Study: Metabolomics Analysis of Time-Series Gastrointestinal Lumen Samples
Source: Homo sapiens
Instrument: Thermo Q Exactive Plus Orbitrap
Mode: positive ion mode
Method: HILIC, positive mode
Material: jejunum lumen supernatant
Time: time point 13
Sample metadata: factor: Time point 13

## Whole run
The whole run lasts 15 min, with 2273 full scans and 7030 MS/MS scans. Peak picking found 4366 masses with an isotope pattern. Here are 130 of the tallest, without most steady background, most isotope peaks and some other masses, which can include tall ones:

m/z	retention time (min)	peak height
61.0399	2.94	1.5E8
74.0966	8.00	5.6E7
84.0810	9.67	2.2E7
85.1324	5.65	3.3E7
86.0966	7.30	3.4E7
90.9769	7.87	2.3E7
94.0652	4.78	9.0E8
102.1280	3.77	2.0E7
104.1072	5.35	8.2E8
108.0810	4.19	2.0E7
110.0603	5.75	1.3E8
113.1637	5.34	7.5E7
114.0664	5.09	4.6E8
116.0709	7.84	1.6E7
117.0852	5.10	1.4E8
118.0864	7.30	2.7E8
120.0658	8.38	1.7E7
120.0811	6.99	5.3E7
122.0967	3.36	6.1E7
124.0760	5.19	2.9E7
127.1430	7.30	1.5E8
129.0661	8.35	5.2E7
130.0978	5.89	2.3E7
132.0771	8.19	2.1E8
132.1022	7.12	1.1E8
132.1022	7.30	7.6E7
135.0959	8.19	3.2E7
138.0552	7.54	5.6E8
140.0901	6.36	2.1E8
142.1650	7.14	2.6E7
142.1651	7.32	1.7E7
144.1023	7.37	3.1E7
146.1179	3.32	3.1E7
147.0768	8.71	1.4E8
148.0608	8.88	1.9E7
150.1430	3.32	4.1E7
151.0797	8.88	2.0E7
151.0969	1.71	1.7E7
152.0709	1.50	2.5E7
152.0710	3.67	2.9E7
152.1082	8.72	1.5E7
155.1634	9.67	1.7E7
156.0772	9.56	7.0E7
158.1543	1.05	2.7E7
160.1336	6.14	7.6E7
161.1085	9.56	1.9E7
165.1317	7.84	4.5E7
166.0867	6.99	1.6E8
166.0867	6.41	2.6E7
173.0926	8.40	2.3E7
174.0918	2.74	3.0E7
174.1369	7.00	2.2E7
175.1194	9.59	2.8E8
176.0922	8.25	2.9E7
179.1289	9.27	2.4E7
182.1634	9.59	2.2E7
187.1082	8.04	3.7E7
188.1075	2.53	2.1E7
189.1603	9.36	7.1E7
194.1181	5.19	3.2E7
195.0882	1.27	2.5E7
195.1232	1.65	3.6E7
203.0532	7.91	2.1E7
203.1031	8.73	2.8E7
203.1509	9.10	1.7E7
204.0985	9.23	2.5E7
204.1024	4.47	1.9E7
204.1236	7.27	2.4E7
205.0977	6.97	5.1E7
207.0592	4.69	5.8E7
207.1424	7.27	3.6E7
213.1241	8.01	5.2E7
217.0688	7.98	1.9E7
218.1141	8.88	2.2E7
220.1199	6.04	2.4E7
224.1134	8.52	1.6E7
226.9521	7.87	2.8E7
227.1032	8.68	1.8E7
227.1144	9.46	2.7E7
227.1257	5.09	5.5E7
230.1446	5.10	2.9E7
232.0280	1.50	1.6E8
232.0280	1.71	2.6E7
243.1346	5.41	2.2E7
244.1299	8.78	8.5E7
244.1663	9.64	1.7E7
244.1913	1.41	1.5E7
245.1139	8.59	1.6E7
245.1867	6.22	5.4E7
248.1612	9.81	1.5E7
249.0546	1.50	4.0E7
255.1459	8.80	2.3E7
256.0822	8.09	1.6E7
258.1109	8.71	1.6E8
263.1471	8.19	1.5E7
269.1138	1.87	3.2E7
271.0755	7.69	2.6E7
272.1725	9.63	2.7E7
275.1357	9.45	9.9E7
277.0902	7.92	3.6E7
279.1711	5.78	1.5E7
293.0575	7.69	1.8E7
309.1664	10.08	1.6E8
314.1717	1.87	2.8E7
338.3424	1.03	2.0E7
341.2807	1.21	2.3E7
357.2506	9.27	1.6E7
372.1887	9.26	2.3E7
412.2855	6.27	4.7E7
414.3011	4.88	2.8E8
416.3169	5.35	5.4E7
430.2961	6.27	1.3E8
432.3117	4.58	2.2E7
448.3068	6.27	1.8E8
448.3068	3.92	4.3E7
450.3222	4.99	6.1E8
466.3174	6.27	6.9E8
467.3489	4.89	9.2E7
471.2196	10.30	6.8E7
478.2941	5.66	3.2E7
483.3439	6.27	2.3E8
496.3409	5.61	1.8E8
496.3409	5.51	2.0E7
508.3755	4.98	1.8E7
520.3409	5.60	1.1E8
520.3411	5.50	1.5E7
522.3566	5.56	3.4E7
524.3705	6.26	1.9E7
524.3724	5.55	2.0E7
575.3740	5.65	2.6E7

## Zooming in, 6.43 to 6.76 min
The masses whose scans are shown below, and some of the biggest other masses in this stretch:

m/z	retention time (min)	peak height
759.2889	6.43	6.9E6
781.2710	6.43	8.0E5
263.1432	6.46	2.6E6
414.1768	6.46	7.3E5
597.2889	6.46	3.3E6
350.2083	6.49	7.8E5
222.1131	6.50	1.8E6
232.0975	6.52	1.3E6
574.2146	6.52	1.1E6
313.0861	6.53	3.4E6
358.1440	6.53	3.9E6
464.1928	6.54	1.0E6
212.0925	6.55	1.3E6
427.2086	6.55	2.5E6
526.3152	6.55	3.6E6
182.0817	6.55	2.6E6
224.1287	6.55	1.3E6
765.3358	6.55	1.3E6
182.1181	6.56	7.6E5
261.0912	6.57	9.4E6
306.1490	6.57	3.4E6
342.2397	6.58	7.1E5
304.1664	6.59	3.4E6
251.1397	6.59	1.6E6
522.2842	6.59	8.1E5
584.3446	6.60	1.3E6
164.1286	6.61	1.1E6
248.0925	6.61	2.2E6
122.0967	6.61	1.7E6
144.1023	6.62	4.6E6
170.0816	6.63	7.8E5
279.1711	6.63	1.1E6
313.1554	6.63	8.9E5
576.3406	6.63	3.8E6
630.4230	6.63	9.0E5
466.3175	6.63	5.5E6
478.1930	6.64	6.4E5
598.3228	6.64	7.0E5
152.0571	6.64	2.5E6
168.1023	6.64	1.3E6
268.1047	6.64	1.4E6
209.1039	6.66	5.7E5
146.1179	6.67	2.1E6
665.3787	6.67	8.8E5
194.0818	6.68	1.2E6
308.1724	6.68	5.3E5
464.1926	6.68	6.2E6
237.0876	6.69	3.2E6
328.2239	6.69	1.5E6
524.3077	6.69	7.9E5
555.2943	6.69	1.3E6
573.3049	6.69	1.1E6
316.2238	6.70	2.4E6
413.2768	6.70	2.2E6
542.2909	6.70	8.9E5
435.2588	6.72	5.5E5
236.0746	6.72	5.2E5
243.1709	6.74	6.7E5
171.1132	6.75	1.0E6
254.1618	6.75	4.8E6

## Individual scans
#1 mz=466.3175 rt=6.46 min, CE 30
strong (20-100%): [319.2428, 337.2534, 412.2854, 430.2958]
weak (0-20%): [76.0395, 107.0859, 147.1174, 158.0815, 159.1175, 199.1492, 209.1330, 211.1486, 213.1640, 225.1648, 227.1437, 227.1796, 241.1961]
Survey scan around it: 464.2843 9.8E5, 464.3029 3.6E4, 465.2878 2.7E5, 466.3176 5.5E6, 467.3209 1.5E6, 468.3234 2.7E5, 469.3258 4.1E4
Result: Putatively glycocholic acid (C26H43NO6, [M+H]+): CC(CCC(=O)NCC(=O)O)C1CCC2C3C(O)CC4CC(O)CCC4(C)C3CC(O)C12C. Belongs to Lipids and lipid-like molecules > Steroids and steroid derivatives.
Assigned peaks:
  m/z 76.0395 C2H6NO2+
  m/z 107.0859 C8H11+
  m/z 147.1174 C11H15+
  m/z 158.0815 C7H12NO3+
  m/z 159.1175 C12H15+
  m/z 199.1492 C15H19+
  m/z 209.1330 C16H17+
  m/z 211.1486 C16H19+
  m/z 213.1640 C16H21+
  m/z 225.1648 C17H21+
  m/z 227.1437 C16H19O+
  m/z 227.1796 C17H23+
  m/z 241.1961 C18H25+
  m/z 319.2428 C24H31+
  m/z 337.2534 C24H33O+
  m/z 412.2854 C26H38NO3+ (3 H2O lost)
  m/z 430.2958 C26H40NO4+ (2 H2O lost)

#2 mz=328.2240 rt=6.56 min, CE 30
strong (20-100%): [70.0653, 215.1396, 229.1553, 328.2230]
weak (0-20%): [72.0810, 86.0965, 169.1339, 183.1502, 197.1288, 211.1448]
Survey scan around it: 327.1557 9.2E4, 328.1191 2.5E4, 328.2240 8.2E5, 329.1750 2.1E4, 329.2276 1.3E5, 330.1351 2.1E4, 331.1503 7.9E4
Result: Tentatively Diprotin B, CC(C)CC(NC(=O)C1CCCN1C(=O)C(N)C(C)C)C(=O)O or a related isomer (C16H29N3O4, [M+H]+). Likely class: Carboxylic acids and derivatives.
Assigned peaks:
  m/z 70.0653 C4H8N+
  m/z 72.0810 C4H10N+
  m/z 86.0965 C5H12N+
  m/z 169.1339 C9H17N2O+ (C7H13NO3 lost)
  m/z 183.1502 C10H19N2O+ (C6H11NO3 lost)
  m/z 197.1288 C10H17N2O2+ (C6H13NO2 lost)
  m/z 211.1448 C11H19N2O2+ (C5H11NO2 lost)
  m/z 215.1396 C10H19N2O3+ (C6H11NO lost)
  m/z 229.1553 C11H21N2O3+ (C5H9NO lost)
  m/z 328.2230 C16H30N3O4+ precursor
Candidates for C16H29N3O4 [M+H]+, with the chance of each:
  Diprotin B, CC(C)CC(NC(=O)C1CCCN1C(=O)C(N)C(C)C)C(=O)O 30%
  CCC(C)C(NC(=O)C1CCCN1C(=O)C(N)C(C)C)C(=O)O 11%
  none of these 59%

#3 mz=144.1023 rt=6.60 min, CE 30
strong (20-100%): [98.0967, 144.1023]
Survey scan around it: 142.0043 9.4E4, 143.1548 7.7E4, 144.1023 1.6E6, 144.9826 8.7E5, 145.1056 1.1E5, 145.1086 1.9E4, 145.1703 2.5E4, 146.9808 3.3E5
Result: Composition C7H14NO2+; not identified further. This scan alone may not settle the call.
Assigned peaks:
  m/z 98.0967 C6H12N+ (CH2O2 lost)
  m/z 144.1023 C7H14NO2+ precursor

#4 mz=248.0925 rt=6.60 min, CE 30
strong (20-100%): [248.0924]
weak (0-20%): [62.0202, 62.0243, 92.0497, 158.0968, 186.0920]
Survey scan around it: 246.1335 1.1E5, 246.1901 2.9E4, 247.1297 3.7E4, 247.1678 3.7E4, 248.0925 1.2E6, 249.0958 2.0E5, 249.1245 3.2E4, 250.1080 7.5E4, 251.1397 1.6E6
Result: Formula candidates: C13H14NO4+ 0.89. If right, neutral C13H13NO4, [M+H]+. Under C13H14NO4+: assigned product ions: 186.0920 C12H12NO+, 158.0968 C11H12N+, 92.0497 C6H6N+, 62.0243 CH4NO2+. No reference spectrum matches.

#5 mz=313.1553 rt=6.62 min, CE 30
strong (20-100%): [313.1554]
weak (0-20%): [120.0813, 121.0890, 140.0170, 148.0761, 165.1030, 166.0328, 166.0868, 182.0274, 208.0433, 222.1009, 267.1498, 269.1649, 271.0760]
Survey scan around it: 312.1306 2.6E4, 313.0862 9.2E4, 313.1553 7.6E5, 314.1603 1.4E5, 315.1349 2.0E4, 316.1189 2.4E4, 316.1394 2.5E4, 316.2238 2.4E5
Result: Likely formula C18H20N2O3 ([M+H]+, ion C18H21N2O3+). Likely class: Carboxylic acids and derivatives.
Assigned peaks:
  m/z 120.0813 C8H10N+ (C10H11NO3 lost)
  m/z 121.0890 C8H11N+•
  m/z 148.0761 C9H10NO+ (C9H11NO2 lost)
  m/z 165.1030 C9H13N2O+ (C9H8O2 lost)
  m/z 166.0868 C9H12NO2+ (C9H9NO lost)
  m/z 267.1498 C17H19N2O+ (CH2O2 lost)
  m/z 269.1649 C17H21N2O+ (CO2 lost)
  m/z 313.1554 C18H21N2O3+ precursor

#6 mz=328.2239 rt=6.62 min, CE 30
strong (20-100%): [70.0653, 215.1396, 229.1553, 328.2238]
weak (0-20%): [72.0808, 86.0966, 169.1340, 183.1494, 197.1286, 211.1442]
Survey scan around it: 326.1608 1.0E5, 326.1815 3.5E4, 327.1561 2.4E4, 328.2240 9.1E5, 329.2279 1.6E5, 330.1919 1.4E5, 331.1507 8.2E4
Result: Tentatively Diprotin B, CC(C)CC(NC(=O)C1CCCN1C(=O)C(N)C(C)C)C(=O)O or a related isomer (C16H29N3O4, [M+H]+). Likely class: Carboxylic acids and derivatives.
Assigned peaks:
  m/z 70.0653 C4H8N+
  m/z 72.0808 C4H10N+
  m/z 86.0966 C5H12N+
  m/z 169.1340 C9H17N2O+ (C7H13NO3 lost)
  m/z 183.1494 C10H19N2O+ (C6H11NO3 lost)
  m/z 197.1286 C10H17N2O2+ (C6H13NO2 lost)
  m/z 211.1442 C11H19N2O2+ (C5H11NO2 lost)
  m/z 215.1396 C10H19N2O3+ (C6H11NO lost)
  m/z 229.1553 C11H21N2O3+ (C5H9NO lost)
  m/z 328.2238 C16H30N3O4+ precursor
Candidates for C16H29N3O4 [M+H]+, with the chance of each:
  Diprotin B, CC(C)CC(NC(=O)C1CCCN1C(=O)C(N)C(C)C)C(=O)O 30%
  CCC(C)C(NC(=O)C1CCCN1C(=O)C(N)C(C)C)C(=O)O 11%
  none of these 59%

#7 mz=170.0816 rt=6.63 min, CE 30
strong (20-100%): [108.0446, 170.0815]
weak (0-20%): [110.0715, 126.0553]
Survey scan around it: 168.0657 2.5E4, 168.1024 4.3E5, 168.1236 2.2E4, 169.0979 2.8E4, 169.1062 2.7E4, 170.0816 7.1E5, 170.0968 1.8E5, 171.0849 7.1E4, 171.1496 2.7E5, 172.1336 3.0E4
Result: Composition C8H12NO3+; not identified further.
Assigned peaks:
  m/z 108.0446 C6H6NO+ (C2H6O2 lost)
  m/z 126.0553 C6H8NO2+ (C2H4O lost)
  m/z 170.0815 C8H12NO3+ precursor

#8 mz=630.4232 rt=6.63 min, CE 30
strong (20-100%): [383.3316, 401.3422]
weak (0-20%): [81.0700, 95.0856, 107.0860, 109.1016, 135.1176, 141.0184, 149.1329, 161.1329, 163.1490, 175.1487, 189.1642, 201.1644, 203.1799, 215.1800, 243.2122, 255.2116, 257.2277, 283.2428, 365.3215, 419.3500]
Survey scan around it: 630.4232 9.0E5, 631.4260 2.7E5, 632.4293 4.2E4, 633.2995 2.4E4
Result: Likely formula C33H56O10 ([M+NH4]+, ion C33H60NO10+).

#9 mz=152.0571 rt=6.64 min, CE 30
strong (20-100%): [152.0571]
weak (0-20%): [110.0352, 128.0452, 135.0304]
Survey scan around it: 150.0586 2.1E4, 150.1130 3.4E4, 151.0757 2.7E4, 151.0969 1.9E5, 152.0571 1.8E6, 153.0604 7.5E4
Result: Composition C5H6N5O+; not identified further. Likely class: Imidazopyrimidines.
Assigned peaks:
  m/z 110.0352 C4H4N3O+ (CH2N2 lost)
  m/z 135.0304 C5H3N4O+ (NH3 lost)
  m/z 152.0571 C5H6N5O+ precursor

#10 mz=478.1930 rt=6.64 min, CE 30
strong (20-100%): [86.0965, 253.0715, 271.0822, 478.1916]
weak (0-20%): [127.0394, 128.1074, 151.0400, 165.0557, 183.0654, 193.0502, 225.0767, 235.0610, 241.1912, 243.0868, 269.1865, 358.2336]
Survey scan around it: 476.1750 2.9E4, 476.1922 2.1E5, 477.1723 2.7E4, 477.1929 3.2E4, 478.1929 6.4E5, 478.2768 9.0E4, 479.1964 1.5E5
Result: Low-mass fragments fit 128.1074 C7H14NO+, 127.0394 C6H7O3+, 86.0965 C5H12N+. Possible markers: 86.0965 (leucine or isoleucine immonium). No formula scored well. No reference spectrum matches.

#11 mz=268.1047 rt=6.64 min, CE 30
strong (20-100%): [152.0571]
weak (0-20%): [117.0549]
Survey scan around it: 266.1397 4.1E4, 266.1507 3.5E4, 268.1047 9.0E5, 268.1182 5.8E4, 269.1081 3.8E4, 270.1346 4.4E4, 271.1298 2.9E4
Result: Likely 2'-Deoxyguanosine, N=c1nc(O)c2ncn(C3CC(O)C(CO)O3)c2[nH]1 (C10H13N5O4, [M+H]+). Likely class: Purine nucleosides.
Assigned peaks:
  m/z 117.0549 C5H9O3+ (C5H5N5O lost)
  m/z 152.0571 C5H6N5O+ (C5H8O3 lost)
Candidates for C10H13N5O4 [M+H]+, with the chance of each:
  2'-Deoxyguanosine, N=c1nc(O)c2ncn(C3CC(O)C(CO)O3)c2[nH]1 81%
  Nc1nc(=O)[nH]c2c1ncn2C1CC(O)C(CO)O1 5%
  none of these 14%

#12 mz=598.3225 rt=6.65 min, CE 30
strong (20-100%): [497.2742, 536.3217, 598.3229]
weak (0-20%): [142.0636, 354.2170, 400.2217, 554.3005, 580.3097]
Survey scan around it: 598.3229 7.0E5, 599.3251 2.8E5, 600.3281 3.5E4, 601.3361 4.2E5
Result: Likely formula C29H45N5O7 ([M+Na]+, ion C29H45N5NaO7+). Likely class: Polypeptides.
Assigned peaks:
  m/z 142.0636 C8H9NNa+
  m/z 400.2217 C20H31N3NaO4+ (C9H14N2O3 lost)
  m/z 497.2742 C25H38N4NaO5+ (C4H7NO2 lost)
  m/z 536.3217 C28H43N5NaO4+ (CH2O3 lost)
  m/z 598.3229 C29H45N5NaO7+ precursor

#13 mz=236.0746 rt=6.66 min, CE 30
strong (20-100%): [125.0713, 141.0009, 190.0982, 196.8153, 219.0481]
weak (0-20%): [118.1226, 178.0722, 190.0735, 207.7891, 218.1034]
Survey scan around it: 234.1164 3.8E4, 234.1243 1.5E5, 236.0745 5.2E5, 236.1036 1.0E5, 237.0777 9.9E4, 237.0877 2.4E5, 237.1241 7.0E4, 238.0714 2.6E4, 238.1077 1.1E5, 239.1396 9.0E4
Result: Best ion formula, uncertain: C12H14NO2S+.

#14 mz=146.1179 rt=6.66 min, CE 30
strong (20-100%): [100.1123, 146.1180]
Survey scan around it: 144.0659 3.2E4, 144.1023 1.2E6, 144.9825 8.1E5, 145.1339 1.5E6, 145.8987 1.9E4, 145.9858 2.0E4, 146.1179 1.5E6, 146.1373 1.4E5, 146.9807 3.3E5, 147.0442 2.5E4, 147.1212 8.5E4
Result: Composition C7H16NO2+; not identified further. Likely class: Carboxylic acids and derivatives. This scan alone may not settle the call.
Assigned peaks:
  m/z 100.1123 C6H14N+ (CH2O2 lost)
  m/z 146.1180 C7H16NO2+ precursor

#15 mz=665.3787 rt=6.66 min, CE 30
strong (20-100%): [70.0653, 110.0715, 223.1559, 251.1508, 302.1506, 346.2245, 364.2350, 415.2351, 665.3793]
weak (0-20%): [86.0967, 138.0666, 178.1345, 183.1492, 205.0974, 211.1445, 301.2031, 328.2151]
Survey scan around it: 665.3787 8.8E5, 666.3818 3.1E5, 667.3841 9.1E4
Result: Likely formula C34H48N8O6 ([M+H]+, ion C34H49N8O6+). Likely class: Polypeptides.
Assigned peaks:
  m/z 70.0653 C4H8N+
  m/z 86.0967 C5H12N+
  m/z 110.0715 C5H8N3+
  m/z 138.0666 C6H8N3O+
  m/z 178.1345 C10H16N3+
  m/z 183.1492 C10H19N2O+
  m/z 205.0974 C11H13N2O2+
  m/z 211.1445 C11H19N2O2+
  m/z 223.1559 C11H19N4O+
  m/z 251.1508 C12H19N4O2+
  m/z 301.2031 C17H25N4O+
  m/z 302.1506 C16H20N3O3+
  m/z 346.2245 C18H28N5O2+
  m/z 364.2350 C18H30N5O3+
  m/z 415.2351 C22H31N4O4+
  m/z 665.3793 C34H49N8O6+ precursor

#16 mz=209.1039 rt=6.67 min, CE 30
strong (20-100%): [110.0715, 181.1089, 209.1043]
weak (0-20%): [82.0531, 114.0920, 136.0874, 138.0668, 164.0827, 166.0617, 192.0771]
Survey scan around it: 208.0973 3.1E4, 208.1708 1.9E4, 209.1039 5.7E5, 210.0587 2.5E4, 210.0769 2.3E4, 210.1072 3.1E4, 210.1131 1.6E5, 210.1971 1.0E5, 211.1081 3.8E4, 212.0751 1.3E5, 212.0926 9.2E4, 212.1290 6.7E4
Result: Composition C9H13N4O2+; not identified further. Likely class: Carboxylic acids and derivatives.
Assigned peaks:
  m/z 110.0715 C5H8N3+ (C4H5NO2 lost)
  m/z 114.0920 C6H12NO+ (C3HN3O lost)
  m/z 136.0874 C7H10N3+ (C2H3NO2 lost)
  m/z 138.0668 C6H8N3O+ (C3H5NO lost)
  m/z 164.0827 C8H10N3O+ (CH3NO lost)
  m/z 166.0617 C7H8N3O2+ (C2H5N lost)
  m/z 181.1089 C8H13N4O+ (CO lost)
  m/z 192.0771 C9H10N3O2+ (NH3 lost)
  m/z 209.1043 C9H13N4O2+ precursor

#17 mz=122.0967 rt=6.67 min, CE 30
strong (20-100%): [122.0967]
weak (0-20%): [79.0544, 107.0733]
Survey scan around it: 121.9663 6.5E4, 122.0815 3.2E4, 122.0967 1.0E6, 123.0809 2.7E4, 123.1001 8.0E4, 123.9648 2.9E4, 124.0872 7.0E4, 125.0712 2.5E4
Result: Likely formula C8H11N ([M+H]+, ion C8H12N+). This scan alone may not settle the call.
Assigned peaks:
  m/z 79.0544 C6H7+ (C2H5N lost)
  m/z 107.0733 C7H9N+•
  m/z 122.0967 C8H12N+ precursor
Candidates for C8H11N [M+H]+, with the chance of each:
  2,4,6-Trimethylpyridine, Cc1cc(C)nc(C)c1 37%
  2,6-Xylidine, Cc1cccc(C)c1N 8%
  C=C1CCN2C=CCC12 (in silico) 4%
  none of these 51%

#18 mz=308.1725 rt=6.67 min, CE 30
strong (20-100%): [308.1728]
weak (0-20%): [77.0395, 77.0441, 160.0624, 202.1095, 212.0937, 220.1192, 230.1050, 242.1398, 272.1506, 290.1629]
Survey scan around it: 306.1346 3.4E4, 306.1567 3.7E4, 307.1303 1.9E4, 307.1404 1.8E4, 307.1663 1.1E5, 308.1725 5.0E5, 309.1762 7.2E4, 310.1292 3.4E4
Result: Precursor loses 2 H2O to 272.1506. Formula candidates: C14H22N5O3+ 0.89. If right, neutral C14H21N5O3, [M+H]+. Under C14H22N5O3+: assigned ions: 272.1506 C14H18N5O+, 242.1398 C13H16N5+, 230.1050 C11H12N5O+, 220.1192 C10H14N5O+, 212.0937 C11H10N5+, 202.1095 C10H12N5+, 160.0624 C7H6N5+, 77.0395 C6H5+. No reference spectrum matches.

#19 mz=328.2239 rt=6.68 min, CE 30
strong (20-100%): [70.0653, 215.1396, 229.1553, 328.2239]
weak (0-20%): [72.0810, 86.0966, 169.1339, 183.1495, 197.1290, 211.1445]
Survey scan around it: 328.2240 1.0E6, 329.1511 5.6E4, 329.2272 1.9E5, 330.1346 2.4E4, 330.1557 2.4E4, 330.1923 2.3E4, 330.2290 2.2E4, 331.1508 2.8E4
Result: Likely formula C16H29N3O4 ([M+H]+, ion C16H30N3O4+).
Assigned peaks:
  m/z 70.0653 C4H8N+
  m/z 72.0810 C4H10N+
  m/z 86.0966 C5H12N+
  m/z 169.1339 C9H17N2O+ (C7H13NO3 lost)
  m/z 183.1495 C10H19N2O+ (C6H11NO3 lost)
  m/z 197.1290 C10H17N2O2+ (C6H13NO2 lost)
  m/z 211.1445 C11H19N2O2+ (C5H11NO2 lost)
  m/z 215.1396 C10H19N2O3+ (C6H11NO lost)
  m/z 229.1553 C11H21N2O3+ (C5H9NO lost)
  m/z 328.2239 C16H30N3O4+ precursor
Candidates for C16H29N3O4 [M+H]+, with the chance of each:
  Ile-Pro-Val, CCC(C)C(N)C(=O)N1CCCC1C(=O)NC(C(=O)O)C(C)C 28%
  Leu-Pro-Val, CC(C)CC(N)C(=O)N1CCCC1C(=O)NC(C(=O)O)C(C)C 10%
  CCC(C)C(NC(=O)C1CCCN1C(=O)C(N)C(C)C)C(=O)O 3%
  none of these 59%

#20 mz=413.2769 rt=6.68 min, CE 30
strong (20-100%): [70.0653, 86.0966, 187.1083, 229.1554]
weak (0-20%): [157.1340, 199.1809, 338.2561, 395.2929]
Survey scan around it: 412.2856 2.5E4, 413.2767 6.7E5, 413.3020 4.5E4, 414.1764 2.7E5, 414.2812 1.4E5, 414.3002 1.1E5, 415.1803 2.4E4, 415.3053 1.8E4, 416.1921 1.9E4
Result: Tentatively CCC(C)C(NC(=O)C(N)CC(C)C)C(=O)N1CCCC1C(=O)NC(C)C(=O)O or a related isomer (C20H36N4O5, [M+H]+). Likely class: Polypeptides.
Assigned peaks:
  m/z 70.0653 C4H8N+
  m/z 86.0966 C5H12N+
  m/z 157.1340 C8H17N2O+
  m/z 187.1083 C8H15N2O3+
  m/z 199.1809 C11H23N2O+
  m/z 229.1554 C11H21N2O3+ (C9H16N2O2 lost)

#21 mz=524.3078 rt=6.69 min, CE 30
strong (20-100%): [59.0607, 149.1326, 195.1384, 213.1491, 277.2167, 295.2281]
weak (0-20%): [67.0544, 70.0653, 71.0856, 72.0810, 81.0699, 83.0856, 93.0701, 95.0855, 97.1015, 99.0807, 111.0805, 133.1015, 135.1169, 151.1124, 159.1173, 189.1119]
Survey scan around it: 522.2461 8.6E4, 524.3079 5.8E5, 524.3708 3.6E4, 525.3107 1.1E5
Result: Likely formula C24H42O11 ([M+NH4]+, ion C24H46NO11+). Likely class: Fatty Acyls.
Assigned peaks:
  m/z 67.0544 C5H7+
  m/z 71.0856 C5H11+
  m/z 81.0699 C6H9+
  m/z 83.0856 C6H11+
  m/z 93.0701 C7H9+
  m/z 95.0855 C7H11+
  m/z 97.1015 C7H13+
  m/z 99.0807 C6H11O+
  m/z 111.0805 C7H11O+
  m/z 133.1015 C10H13+
  m/z 135.1169 C10H15+
  m/z 149.1326 C11H17+
  m/z 151.1124 C10H15O+
  m/z 159.1173 C12H15+
  m/z 189.1119 C9H17O4+
  m/z 195.1384 C12H19O2+
  m/z 213.1491 C12H21O3+
  m/z 277.2167 C18H29O2+
  m/z 295.2281 C18H31O3+

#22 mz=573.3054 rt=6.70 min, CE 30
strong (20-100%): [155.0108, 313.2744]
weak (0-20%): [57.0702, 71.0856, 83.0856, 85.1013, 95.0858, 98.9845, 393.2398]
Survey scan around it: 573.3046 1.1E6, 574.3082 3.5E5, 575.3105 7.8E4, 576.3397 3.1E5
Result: Likely the lipid LPI 16:0 (C25H49O12P, [M+H]+).
Assigned peaks:
  m/z 57.0702 C4H9+
  m/z 71.0856 C5H11+
  m/z 83.0856 C6H11+
  m/z 85.1013 C6H13+
  m/z 95.0858 C7H11+
  m/z 98.9845 H4O4P+
  m/z 155.0108 C3H8O5P+
  m/z 313.2744 C19H37O3+
  m/z 393.2398 C19H38O6P+ (C6H12O6 lost)

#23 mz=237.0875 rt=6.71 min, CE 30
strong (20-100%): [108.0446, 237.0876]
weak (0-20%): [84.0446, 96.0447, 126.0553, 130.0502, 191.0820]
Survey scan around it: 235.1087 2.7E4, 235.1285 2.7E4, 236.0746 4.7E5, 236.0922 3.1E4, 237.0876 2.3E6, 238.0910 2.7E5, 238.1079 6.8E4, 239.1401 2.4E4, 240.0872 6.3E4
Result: Likely formula C11H12N2O4 ([M+H]+, ion C11H13N2O4+). Likely class: Carboxylic acids and derivatives.
Assigned peaks:
  m/z 84.0446 C4H6NO+ (C7H7NO3 lost)
  m/z 96.0447 C5H6NO+ (C6H7NO3 lost)
  m/z 108.0446 C6H6NO+ (C5H7NO3 lost)
  m/z 126.0553 C6H8NO2+ (C5H5NO2 lost)
  m/z 130.0502 C5H8NO3+ (C6H5NO lost)
  m/z 191.0820 C10H11N2O2+ (CH2O2 lost)
  m/z 237.0876 C11H13N2O4+ precursor

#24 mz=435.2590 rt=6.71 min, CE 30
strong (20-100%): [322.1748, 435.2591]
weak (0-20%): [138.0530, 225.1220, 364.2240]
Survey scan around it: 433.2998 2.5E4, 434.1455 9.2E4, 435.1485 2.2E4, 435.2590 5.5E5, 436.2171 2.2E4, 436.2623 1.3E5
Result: Comes out with scan 20, and together they fit one molecule, C20H36N4O5, as [M+H]+ there and [M+Na]+ here. The ion is then C20H36N4NaO5+.
Assigned peaks:
  m/z 138.0530 C5H9NNaO2+
  m/z 225.1220 C9H18N2NaO3+
  m/z 322.1748 C14H25N3NaO4+ (C6H11NO lost)
  m/z 364.2240 C19H30N3O4+
  m/z 435.2591 C20H36N4NaO5+ precursor

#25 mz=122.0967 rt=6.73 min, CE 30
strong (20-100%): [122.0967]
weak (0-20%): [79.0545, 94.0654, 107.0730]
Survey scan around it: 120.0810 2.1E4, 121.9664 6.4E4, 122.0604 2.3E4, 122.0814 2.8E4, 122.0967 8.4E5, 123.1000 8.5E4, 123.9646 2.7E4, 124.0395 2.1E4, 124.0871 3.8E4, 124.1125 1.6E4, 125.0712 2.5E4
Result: Likely formula C8H11N ([M+H]+, ion C8H12N+).
Assigned peaks:
  m/z 79.0545 C6H7+ (C2H5N lost)
  m/z 94.0654 C6H8N+ (C2H4 lost)
  m/z 107.0730 C7H9N+•
  m/z 122.0967 C8H12N+ precursor
Candidates for C8H11N [M+H]+, with the chance of each:
  5-Ethyl-2-methylpyridine, CCc1ccc(C)nc1 37%
  2-Ethylaniline, CCc1ccccc1N 7%
  2,4,6-Trimethylpyridine, Cc1cc(C)nc(C)c1 7%
  none of these 49%

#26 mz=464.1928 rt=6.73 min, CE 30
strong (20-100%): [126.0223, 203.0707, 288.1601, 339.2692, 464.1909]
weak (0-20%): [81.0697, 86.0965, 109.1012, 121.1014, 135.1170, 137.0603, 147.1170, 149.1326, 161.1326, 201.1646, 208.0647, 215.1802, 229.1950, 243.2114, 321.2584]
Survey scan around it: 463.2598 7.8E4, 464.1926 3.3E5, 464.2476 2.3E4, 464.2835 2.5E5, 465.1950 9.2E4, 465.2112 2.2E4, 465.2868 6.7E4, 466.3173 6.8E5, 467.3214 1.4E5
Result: Likely formula C23H29NO9 ([M+H]+, ion C23H30NO9+). Likely class: Organooxygen compounds. This scan alone may not settle the call.
Assigned peaks:
  m/z 81.0697 C6H9+
  m/z 86.0965 C5H12N+
  m/z 109.1012 C8H13+
  m/z 121.1014 C9H13+
  m/z 135.1170 C10H15+
  m/z 137.0603 C8H9O2+
  m/z 147.1170 C11H15+
  m/z 149.1326 C11H17+
  m/z 161.1326 C12H17+
  m/z 201.1646 C15H21+
  m/z 203.0707 C12H11O3+
  m/z 215.1802 C16H23+
  m/z 229.1950 C17H25+
  m/z 243.2114 C18H27+
  m/z 288.1601 C17H22NO3+ (C6H8O6 lost)
  m/z 464.1909 C23H30NO9+ precursor
Candidates for C23H29NO9 [M+H]+, with the chance of each:
  COc1cc(C=CC=CC(=O)N2CCCCC2)ccc1OC1OC(C(=O)O)C(O)C(O)C1O (in silico) 19%
  COc1ccc(C=CC=CC(=O)N2CCCCC2)cc1OC1OC(C(=O)O)C(O)C(O)C1O (in silico) 3%
  none of these 78%

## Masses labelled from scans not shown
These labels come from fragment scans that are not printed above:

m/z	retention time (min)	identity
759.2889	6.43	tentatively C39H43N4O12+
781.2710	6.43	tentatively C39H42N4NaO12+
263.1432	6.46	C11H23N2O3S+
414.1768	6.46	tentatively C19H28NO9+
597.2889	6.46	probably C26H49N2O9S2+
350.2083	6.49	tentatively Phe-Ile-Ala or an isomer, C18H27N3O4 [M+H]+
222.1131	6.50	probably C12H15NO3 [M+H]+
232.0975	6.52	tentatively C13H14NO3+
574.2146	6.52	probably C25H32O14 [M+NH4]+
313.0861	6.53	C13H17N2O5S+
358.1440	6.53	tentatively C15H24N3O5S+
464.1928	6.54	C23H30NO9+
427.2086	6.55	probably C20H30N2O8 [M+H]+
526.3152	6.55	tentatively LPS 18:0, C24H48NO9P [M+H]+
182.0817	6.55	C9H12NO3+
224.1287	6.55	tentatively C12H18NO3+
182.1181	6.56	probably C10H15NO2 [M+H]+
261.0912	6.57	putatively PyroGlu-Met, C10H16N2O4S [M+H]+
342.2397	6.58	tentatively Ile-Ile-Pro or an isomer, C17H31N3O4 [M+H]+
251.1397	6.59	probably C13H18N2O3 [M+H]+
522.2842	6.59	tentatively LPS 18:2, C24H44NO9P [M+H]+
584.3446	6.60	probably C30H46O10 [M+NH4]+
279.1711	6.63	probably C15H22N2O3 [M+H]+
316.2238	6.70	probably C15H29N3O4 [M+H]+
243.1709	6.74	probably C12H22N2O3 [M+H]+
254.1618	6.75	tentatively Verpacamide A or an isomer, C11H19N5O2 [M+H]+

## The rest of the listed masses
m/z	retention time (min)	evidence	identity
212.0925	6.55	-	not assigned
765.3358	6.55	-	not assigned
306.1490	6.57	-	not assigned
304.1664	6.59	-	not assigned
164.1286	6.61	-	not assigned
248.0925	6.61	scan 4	not assigned
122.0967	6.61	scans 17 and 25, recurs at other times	probably C8H11N [M+H]+ (perhaps background, or a peak's tail)
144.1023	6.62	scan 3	probably C7H14NO2+
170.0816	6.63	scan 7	C8H12NO3+
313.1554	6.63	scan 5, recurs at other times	probably C18H20N2O3 [M+H]+ (perhaps background, or a peak's tail)
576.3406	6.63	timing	probably [M+H]+ of the molecule that gives 598.3228 (C29H45N5O7)
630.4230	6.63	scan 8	probably C33H56O10 [M+NH4]+
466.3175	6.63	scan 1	putatively glycocholic acid, C26H43NO6 [M+H]+
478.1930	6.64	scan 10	not assigned
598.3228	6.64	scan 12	probably C29H45N5O7 [M+Na]+
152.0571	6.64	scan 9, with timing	C5H6N5O+, probably an in-source fragment of the molecule that gives 268.1047 (likely 2'-Deoxyguanosine)
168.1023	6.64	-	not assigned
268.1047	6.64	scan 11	likely 2'-Deoxyguanosine, C10H13N5O4 [M+H]+
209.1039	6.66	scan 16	C9H13N4O2+
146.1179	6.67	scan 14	probably C7H16NO2+
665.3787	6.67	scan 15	probably C34H48N8O6 [M+H]+
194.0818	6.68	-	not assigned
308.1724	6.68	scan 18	not assigned
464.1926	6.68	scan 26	probably C23H29NO9 [M+H]+
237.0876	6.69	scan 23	probably C11H12N2O4 [M+H]+
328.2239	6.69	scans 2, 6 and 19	tentatively Diprotin B or an isomer, C16H29N3O4 [M+H]+
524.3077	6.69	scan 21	probably C24H42O11 [M+NH4]+
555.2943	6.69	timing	probably [M+H-H2O]+ of the molecule that gives 573.3049 (likely LPI 16:0)
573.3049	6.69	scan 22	likely LPI 16:0, C25H49O12P [M+H]+
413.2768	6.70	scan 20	tentatively CCC(C)C(NC(=O)C(N)CC(C)C)C(=O)N1CCCC1C(=O)NC(C)C(=O)O or an isomer, C20H36N4O5 [M+H]+
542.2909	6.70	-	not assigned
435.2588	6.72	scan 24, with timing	probably [M+Na]+ of the molecule that gives 413.2768 (C20H36N4O5)
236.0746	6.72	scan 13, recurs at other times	tentatively C12H14NO2S+ (perhaps background, or a peak's tail)
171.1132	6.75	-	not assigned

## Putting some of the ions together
- At 6.64 min, 2 masses probably come from one molecule, C29H45N5O7: 598.3228 [M+Na]+ and 576.3406 [M+H]+.
- At 6.64 min, 2 masses probably come from one molecule, likely 2'-Deoxyguanosine (C10H13N5O4): 268.1047 [M+H]+ and 152.0571 fragment.
- At 6.69 min, 2 masses probably come from one molecule, likely LPI 16:0 (C25H49O12P): 573.3049 [M+H]+ and 555.2943 [M+H-H2O]+.
- At 6.70 min, 2 masses probably come from one molecule, tentatively CCC(C)C(NC(=O)C(N)CC(C)C)C(=O)N1CCCC1C(=O)NC(C)C(=O)O or an isomer (C20H36N4O5): 413.2768 [M+H]+ and 435.2588 [M+Na]+.